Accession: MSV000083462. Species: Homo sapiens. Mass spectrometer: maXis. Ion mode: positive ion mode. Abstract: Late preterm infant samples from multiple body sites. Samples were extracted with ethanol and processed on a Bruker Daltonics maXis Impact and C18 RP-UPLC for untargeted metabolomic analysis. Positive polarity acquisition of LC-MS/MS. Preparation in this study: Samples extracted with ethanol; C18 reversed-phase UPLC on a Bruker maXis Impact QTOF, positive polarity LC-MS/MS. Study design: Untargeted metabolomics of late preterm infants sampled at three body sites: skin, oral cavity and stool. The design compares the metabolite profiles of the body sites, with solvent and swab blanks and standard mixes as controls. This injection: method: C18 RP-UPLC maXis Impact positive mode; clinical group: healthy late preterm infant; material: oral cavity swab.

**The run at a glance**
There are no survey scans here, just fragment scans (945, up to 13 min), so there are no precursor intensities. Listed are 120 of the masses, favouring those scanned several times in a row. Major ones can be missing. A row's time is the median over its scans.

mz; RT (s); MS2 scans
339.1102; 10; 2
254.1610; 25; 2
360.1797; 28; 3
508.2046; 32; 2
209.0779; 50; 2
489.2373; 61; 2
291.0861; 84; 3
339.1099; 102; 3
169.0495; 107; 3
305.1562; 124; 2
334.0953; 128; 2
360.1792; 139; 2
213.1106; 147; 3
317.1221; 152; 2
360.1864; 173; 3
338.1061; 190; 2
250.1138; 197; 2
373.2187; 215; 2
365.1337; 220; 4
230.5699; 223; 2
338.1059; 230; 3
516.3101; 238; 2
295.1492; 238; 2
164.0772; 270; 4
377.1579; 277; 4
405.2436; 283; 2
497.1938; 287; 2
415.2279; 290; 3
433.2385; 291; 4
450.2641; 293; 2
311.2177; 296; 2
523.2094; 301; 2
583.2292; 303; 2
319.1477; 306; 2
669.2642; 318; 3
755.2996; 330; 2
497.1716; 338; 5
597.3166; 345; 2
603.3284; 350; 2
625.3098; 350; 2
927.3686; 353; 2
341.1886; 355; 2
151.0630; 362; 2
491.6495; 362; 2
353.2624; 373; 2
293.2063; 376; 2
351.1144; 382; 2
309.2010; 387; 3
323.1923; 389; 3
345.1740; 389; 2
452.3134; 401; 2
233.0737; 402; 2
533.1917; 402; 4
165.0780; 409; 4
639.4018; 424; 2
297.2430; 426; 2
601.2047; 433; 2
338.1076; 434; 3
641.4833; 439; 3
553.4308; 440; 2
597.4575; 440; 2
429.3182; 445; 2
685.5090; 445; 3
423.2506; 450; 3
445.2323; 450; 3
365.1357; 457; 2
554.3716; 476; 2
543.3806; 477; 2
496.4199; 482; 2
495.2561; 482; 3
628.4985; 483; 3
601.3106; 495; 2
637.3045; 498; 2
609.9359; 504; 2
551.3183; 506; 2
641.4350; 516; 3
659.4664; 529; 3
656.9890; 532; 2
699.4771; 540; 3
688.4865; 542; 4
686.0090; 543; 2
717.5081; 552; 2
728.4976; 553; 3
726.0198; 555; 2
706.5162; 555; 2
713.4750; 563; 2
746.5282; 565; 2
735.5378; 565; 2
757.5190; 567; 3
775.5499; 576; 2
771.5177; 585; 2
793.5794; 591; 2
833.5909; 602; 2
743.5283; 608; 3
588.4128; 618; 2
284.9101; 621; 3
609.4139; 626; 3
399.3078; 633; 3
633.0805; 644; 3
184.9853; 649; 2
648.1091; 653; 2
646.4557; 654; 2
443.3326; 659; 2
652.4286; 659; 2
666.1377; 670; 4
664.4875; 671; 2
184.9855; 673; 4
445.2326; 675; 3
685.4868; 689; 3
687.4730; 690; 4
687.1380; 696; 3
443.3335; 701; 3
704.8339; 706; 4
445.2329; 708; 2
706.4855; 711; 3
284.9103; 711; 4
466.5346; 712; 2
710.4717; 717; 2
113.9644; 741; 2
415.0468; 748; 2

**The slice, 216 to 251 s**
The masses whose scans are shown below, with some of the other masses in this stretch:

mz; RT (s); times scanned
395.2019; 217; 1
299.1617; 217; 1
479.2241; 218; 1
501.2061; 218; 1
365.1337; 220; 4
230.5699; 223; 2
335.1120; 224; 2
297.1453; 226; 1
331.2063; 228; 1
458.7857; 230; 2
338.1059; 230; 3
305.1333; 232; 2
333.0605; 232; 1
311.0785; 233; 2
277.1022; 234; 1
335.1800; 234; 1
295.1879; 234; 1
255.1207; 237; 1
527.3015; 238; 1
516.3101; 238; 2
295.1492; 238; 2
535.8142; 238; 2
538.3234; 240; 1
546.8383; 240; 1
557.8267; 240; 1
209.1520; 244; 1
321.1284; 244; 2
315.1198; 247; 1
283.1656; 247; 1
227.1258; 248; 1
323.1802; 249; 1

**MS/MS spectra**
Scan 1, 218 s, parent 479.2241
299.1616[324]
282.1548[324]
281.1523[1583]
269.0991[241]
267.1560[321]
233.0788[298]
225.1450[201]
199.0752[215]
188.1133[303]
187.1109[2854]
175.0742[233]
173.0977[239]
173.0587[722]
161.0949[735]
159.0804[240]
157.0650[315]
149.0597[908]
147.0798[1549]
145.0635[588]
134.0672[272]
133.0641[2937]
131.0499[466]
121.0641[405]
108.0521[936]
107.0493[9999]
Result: Assigned ions: 281.1523 C19H21O2+, 187.1109 C13H15O+, 133.0641 C9H9O+, 107.0493 C7H7O+. [M+H]+ of C25H34O9; a weak lead is OCC1OC(OC(CCc2ccc(O)cc2)CC(O)CCc2ccc(O)cc2)C(O)C(O)C1O or something close to it.
Possible structures for C25H34O9 [M+H]+ (probability):
- OCC1OC(OC(CCc2ccc(O)cc2)CC(O)CCc2ccc(O)cc2)C(O)C(O)C1O, p=24%
- other, p=76%

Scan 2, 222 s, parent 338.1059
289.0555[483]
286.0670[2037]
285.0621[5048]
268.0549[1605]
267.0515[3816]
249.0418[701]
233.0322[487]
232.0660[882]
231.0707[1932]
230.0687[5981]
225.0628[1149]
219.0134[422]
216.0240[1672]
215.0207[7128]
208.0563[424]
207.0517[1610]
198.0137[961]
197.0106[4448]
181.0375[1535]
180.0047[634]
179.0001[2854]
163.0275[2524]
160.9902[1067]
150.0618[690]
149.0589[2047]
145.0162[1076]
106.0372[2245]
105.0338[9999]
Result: Best ion formula, uncertain: C18H18NaO5+. What was isolated is the M+1 isotope of that ion.

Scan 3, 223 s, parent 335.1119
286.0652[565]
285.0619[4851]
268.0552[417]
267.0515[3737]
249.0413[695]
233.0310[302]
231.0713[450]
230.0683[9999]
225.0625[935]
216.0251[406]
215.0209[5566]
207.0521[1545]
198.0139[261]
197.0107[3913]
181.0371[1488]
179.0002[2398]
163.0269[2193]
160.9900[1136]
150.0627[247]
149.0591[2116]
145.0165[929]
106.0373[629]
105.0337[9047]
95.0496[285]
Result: Reads as metal adduct ion.

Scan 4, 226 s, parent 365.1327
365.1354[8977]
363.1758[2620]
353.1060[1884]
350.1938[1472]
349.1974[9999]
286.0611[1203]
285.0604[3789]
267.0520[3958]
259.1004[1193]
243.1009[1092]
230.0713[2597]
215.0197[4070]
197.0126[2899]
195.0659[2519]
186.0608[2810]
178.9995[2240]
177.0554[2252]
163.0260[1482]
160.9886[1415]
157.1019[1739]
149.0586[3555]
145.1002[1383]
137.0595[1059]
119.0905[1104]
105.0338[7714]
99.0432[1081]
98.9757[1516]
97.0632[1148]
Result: Best ion formula, uncertain: C20H22NaO5+. This scan alone may not settle the call.

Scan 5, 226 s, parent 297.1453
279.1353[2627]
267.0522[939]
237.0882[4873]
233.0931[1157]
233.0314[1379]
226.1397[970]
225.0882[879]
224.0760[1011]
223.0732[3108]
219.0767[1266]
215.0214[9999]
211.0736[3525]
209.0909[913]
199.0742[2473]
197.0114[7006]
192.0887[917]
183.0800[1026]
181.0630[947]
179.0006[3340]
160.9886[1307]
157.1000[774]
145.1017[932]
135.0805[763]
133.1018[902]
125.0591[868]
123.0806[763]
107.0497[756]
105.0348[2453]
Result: Ion formula C19H21O3+; adduct and structure open. This scan alone may not settle the call. Much of the strong signal is not assigned to this ion.

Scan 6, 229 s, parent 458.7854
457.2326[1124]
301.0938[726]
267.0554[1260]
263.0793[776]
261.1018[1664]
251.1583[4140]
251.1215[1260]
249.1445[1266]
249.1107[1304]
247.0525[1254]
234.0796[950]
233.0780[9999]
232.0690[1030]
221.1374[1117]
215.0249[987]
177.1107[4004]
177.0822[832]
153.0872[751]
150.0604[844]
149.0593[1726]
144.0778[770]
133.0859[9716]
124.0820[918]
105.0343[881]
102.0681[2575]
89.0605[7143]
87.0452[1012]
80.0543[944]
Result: Low-mass fragments fit 89.0605 C4H9O2+, 87.0452 C4H7O2+.

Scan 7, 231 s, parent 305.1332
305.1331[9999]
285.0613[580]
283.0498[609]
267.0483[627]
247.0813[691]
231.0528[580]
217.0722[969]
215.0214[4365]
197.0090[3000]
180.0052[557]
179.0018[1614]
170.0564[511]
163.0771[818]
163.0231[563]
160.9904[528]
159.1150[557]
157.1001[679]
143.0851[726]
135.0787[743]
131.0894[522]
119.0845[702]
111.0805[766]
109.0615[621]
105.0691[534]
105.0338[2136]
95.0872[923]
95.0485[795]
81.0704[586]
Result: Best ion formula, uncertain: C15H22NaO5+. This scan alone may not settle the call.

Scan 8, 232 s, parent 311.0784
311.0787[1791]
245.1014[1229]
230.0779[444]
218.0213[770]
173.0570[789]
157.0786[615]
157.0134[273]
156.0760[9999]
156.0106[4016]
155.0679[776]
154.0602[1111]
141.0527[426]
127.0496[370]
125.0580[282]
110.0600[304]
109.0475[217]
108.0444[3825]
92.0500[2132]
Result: [M+H]+ of C12H14N4O4S; a weak lead is Sulfadimethoxine, COc1cc(NS(=O)(=O)c2ccc(N)cc2)nc(OC)n1 or something close to it. This scan alone may not settle the call.
Possible structures for C12H14N4O4S [M+H]+ (probability):
- Sulfadimethoxine, COc1cc(NS(=O)(=O)c2ccc(N)cc2)nc(OC)n1, p=20%
- Sulfadoxine, COc1ncnc(NS(=O)(=O)c2ccc(N)cc2)c1OC, p=6%
- other, p=74%

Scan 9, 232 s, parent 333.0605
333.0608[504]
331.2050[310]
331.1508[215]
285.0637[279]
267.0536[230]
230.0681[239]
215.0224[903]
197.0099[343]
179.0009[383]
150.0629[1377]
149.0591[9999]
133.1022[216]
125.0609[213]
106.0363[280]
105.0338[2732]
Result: Elutes with scan 8, and the two masses fit one molecule, C12H14N4O4S, as [M+H]+ there and [M+Na]+ here. [M+Na]+ of C12H14N4O4S; best candidate, uncertain: Sulfadimethoxine, COc1cc(NS(=O)(=O)c2ccc(N)cc2)nc(OC)n1. Another ion of the same compound would help confirm this.

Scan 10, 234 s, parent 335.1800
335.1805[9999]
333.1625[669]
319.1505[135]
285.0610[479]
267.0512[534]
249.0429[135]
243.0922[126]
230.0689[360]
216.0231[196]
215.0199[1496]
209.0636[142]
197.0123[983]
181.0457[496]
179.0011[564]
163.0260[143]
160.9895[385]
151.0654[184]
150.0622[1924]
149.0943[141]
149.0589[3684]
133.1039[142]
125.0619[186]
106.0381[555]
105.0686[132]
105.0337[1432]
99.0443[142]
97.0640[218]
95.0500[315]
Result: Best ion formula, uncertain: C17H28NaO5+. Another ion of the same compound would help confirm this.

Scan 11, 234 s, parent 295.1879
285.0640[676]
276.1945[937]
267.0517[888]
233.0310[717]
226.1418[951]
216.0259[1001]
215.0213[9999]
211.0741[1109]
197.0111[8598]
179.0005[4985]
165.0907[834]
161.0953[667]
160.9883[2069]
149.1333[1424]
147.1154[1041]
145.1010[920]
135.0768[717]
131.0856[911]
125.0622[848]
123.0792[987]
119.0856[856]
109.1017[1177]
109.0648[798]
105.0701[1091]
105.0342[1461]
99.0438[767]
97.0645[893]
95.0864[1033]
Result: Fragments: 149.1333 C11H17+, 109.1017 C8H13+, 105.0701 C8H9+, 105.0342 C7H5O+. Best ion formula, uncertain: C17H27O4+. Much of the strong signal is not assigned to this ion.

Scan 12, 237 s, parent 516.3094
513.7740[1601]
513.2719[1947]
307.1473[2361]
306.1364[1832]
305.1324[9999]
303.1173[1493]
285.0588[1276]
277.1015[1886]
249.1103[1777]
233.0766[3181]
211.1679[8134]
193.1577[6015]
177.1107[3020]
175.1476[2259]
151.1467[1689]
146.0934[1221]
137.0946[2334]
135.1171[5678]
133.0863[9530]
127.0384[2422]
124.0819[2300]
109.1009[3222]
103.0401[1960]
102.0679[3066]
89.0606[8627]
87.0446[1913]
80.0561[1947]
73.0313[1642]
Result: Low-mass fragments fit 89.0606 C4H9O2+, 87.0446 C4H7O2+.

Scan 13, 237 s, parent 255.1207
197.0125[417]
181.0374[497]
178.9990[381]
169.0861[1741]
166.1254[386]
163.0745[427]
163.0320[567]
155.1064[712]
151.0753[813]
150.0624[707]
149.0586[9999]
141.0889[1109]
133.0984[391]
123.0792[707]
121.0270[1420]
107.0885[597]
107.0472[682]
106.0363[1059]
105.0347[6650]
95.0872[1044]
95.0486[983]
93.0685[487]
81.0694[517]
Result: [M+H]+ of C13H18O5; best candidate, uncertain: 2-[2-(2-hydroxyethoxy)ethoxy]ethyl benzoate, O=C(OCCOCCOCCO)c1ccccc1. This scan alone may not settle the call.
Possible structures for C13H18O5 [M+H]+ (probability):
- 2-[2-(2-hydroxyethoxy)ethoxy]ethyl benzoate, O=C(OCCOCCOCCO)c1ccccc1, p=68%
- other, p=32%

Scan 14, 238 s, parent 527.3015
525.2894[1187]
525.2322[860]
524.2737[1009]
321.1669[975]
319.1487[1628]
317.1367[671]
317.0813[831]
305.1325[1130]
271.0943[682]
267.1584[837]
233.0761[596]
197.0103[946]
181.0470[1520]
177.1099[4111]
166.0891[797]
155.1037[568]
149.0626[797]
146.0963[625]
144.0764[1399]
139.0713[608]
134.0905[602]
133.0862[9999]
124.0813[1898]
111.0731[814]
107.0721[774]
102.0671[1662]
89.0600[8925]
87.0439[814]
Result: Best ion formula, uncertain: C24H47O12+. This scan alone may not settle the call.
Possible structures for C24H46O12 [M+H]+ (probability):
- C#COCCOCCOCCOCCOCCOCCOCCOCCOCCOCCOCCO, p=7%
- C=C(C)C(=O)OCCOCCOCCOCCOCCOCCOCCOCCOCCOCCO, p=4%
- other, p=89%

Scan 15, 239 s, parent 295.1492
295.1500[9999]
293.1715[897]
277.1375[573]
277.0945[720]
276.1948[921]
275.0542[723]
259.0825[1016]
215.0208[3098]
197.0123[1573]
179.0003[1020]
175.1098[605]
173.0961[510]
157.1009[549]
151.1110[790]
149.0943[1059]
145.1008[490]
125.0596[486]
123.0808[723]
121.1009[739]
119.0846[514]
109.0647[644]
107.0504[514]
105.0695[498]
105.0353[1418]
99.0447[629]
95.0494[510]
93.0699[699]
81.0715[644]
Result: Neutral losses: H2O to 277.1375. Low-mass fragments fit 81.0715 C6H9+.

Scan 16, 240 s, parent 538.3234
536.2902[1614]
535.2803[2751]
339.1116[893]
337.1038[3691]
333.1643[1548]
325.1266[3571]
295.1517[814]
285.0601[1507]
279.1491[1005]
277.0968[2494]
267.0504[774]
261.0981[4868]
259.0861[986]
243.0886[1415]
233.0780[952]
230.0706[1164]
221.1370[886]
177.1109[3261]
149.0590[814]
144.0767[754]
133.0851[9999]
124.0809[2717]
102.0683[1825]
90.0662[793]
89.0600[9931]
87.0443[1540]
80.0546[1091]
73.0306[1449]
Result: Low-mass fragments fit 89.0600 C4H9O2+, 87.0443 C4H7O2+.

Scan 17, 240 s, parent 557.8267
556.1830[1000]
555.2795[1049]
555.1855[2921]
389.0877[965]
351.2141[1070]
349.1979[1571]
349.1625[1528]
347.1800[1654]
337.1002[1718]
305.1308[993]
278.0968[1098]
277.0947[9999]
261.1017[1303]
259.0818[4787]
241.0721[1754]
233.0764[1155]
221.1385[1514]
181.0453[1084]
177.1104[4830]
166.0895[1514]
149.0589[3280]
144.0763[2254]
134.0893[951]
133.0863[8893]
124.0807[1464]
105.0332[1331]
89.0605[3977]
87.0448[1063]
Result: Low-mass fragments fit 89.0605 C4H9O2+, 87.0448 C4H7O2+.

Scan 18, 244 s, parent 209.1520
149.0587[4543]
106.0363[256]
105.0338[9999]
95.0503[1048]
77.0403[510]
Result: Ion formula C13H21O2+; adduct and structure open. This scan alone may not settle the call.

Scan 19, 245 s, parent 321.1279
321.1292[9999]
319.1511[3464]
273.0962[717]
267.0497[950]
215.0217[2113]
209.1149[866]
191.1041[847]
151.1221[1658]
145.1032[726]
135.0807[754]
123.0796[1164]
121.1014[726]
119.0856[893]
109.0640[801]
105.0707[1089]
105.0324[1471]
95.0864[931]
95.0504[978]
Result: Best ion formula, uncertain: C15H22NaO6+. This scan alone may not settle the call.

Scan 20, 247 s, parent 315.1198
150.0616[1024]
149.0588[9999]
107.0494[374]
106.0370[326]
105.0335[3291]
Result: [M+H]+ of C18H18O5, probably Diethylene glycol dibenzoate, O=C(OCCOCCOC(=O)c1ccccc1)c1ccccc1. This scan alone may not settle the call.
Possible structures for C18H18O5 [M+H]+ (probability):
- Diethylene glycol dibenzoate, O=C(OCCOCCOC(=O)c1ccccc1)c1ccccc1, p=75%
- other, p=25%

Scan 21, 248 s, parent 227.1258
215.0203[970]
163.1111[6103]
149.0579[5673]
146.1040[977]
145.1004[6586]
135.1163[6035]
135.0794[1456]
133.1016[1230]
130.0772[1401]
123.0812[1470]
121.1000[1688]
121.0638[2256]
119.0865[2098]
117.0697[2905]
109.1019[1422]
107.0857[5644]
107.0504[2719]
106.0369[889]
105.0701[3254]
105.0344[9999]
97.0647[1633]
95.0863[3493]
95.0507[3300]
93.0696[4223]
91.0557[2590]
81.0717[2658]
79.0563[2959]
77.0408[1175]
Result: Likely formula C12H18O4 ([M+H]+, ion C12H19O4+). This scan alone may not settle the call.

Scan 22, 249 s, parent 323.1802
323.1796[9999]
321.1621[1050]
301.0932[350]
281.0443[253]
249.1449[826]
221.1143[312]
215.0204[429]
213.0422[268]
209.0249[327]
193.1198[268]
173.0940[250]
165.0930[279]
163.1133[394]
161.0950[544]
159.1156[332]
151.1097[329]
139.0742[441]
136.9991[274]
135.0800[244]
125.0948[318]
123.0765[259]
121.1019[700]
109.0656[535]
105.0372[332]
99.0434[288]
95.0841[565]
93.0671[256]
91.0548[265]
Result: Likely formula C16H28O5 ([M+Na]+, ion C16H28NaO5+). This scan alone may not settle the call.

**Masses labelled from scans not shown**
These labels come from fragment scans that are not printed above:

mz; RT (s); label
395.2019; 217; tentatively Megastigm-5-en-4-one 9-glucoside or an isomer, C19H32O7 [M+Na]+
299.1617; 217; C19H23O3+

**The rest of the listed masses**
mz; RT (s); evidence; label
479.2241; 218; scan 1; tentatively OCC1OC(OC(CCc2ccc(O)cc2)CC(O)CCc2ccc(O)cc2)C(O)C(O)C1O or an isomer, C25H34O9 [M+H]+
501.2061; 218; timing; probably [M+Na]+ of the molecule that gives 479.2241 (C25H34O9)
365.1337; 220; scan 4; tentatively C20H22NaO5+
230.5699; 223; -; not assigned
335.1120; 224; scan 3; probably a metal adduct ion
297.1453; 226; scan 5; probably C19H21O3+ (the spectrum may be mixed)
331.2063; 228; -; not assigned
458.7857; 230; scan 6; not assigned
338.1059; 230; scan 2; perhaps an isotope peak of C18H18NaO5+
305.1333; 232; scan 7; tentatively C15H22NaO5+
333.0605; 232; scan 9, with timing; probably [M+Na]+ of the molecule that gives 311.0785 (tentatively Sulfadimethoxine or an isomer), often an added standard
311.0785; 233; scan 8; tentatively Sulfadimethoxine or an isomer, C12H14N4O4S [M+H]+, often an added standard
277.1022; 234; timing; probably [M+Na]+ of the molecule that gives 255.1207 (tentatively 2-[2-(2-hydroxyethoxy)ethoxy]ethyl benzoate), usually a lab contaminant
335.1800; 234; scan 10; tentatively C17H28NaO5+
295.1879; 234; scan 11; tentatively C17H27O4+ (the spectrum may be mixed)
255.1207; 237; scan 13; tentatively 2-[2-(2-hydroxyethoxy)ethoxy]ethyl benzoate, C13H18O5 [M+H]+, usually a lab contaminant
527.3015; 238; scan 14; tentatively C24H47O12+
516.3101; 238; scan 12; not assigned
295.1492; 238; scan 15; not assigned
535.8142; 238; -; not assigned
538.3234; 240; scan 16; not assigned
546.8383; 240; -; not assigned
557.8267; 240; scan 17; not assigned
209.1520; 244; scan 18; probably C13H21O2+
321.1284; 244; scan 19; tentatively C15H22NaO6+
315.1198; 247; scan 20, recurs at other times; likely Diethylene glycol dibenzoate, C18H18O5 [M+H]+, usually a lab contaminant (perhaps background, or a peak's tail)
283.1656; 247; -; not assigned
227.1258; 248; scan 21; probably C12H18O4 [M+H]+
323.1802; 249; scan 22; probably C16H28O5 [M+Na]+

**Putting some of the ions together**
- At 218 s, 2 masses probably come from one molecule, tentatively OCC1OC(OC(CCc2ccc(O)cc2)CC(O)CCc2ccc(O)cc2)C(O)C(O)C1O or an isomer (C25H34O9): 479.2241 [M+H]+ and 501.2061 [M+Na]+.
- At 233 s, 2 masses probably come from one molecule, tentatively Sulfadimethoxine or an isomer (C12H14N4O4S), often an added standard: 311.0785 [M+H]+ and 333.0605 [M+Na]+.
- At 237 s, 2 masses probably come from one molecule, tentatively 2-[2-(2-hydroxyethoxy)ethoxy]ethyl benzoate (C13H18O5), usually a lab contaminant: 255.1207 [M+H]+ and 277.1022 [M+Na]+.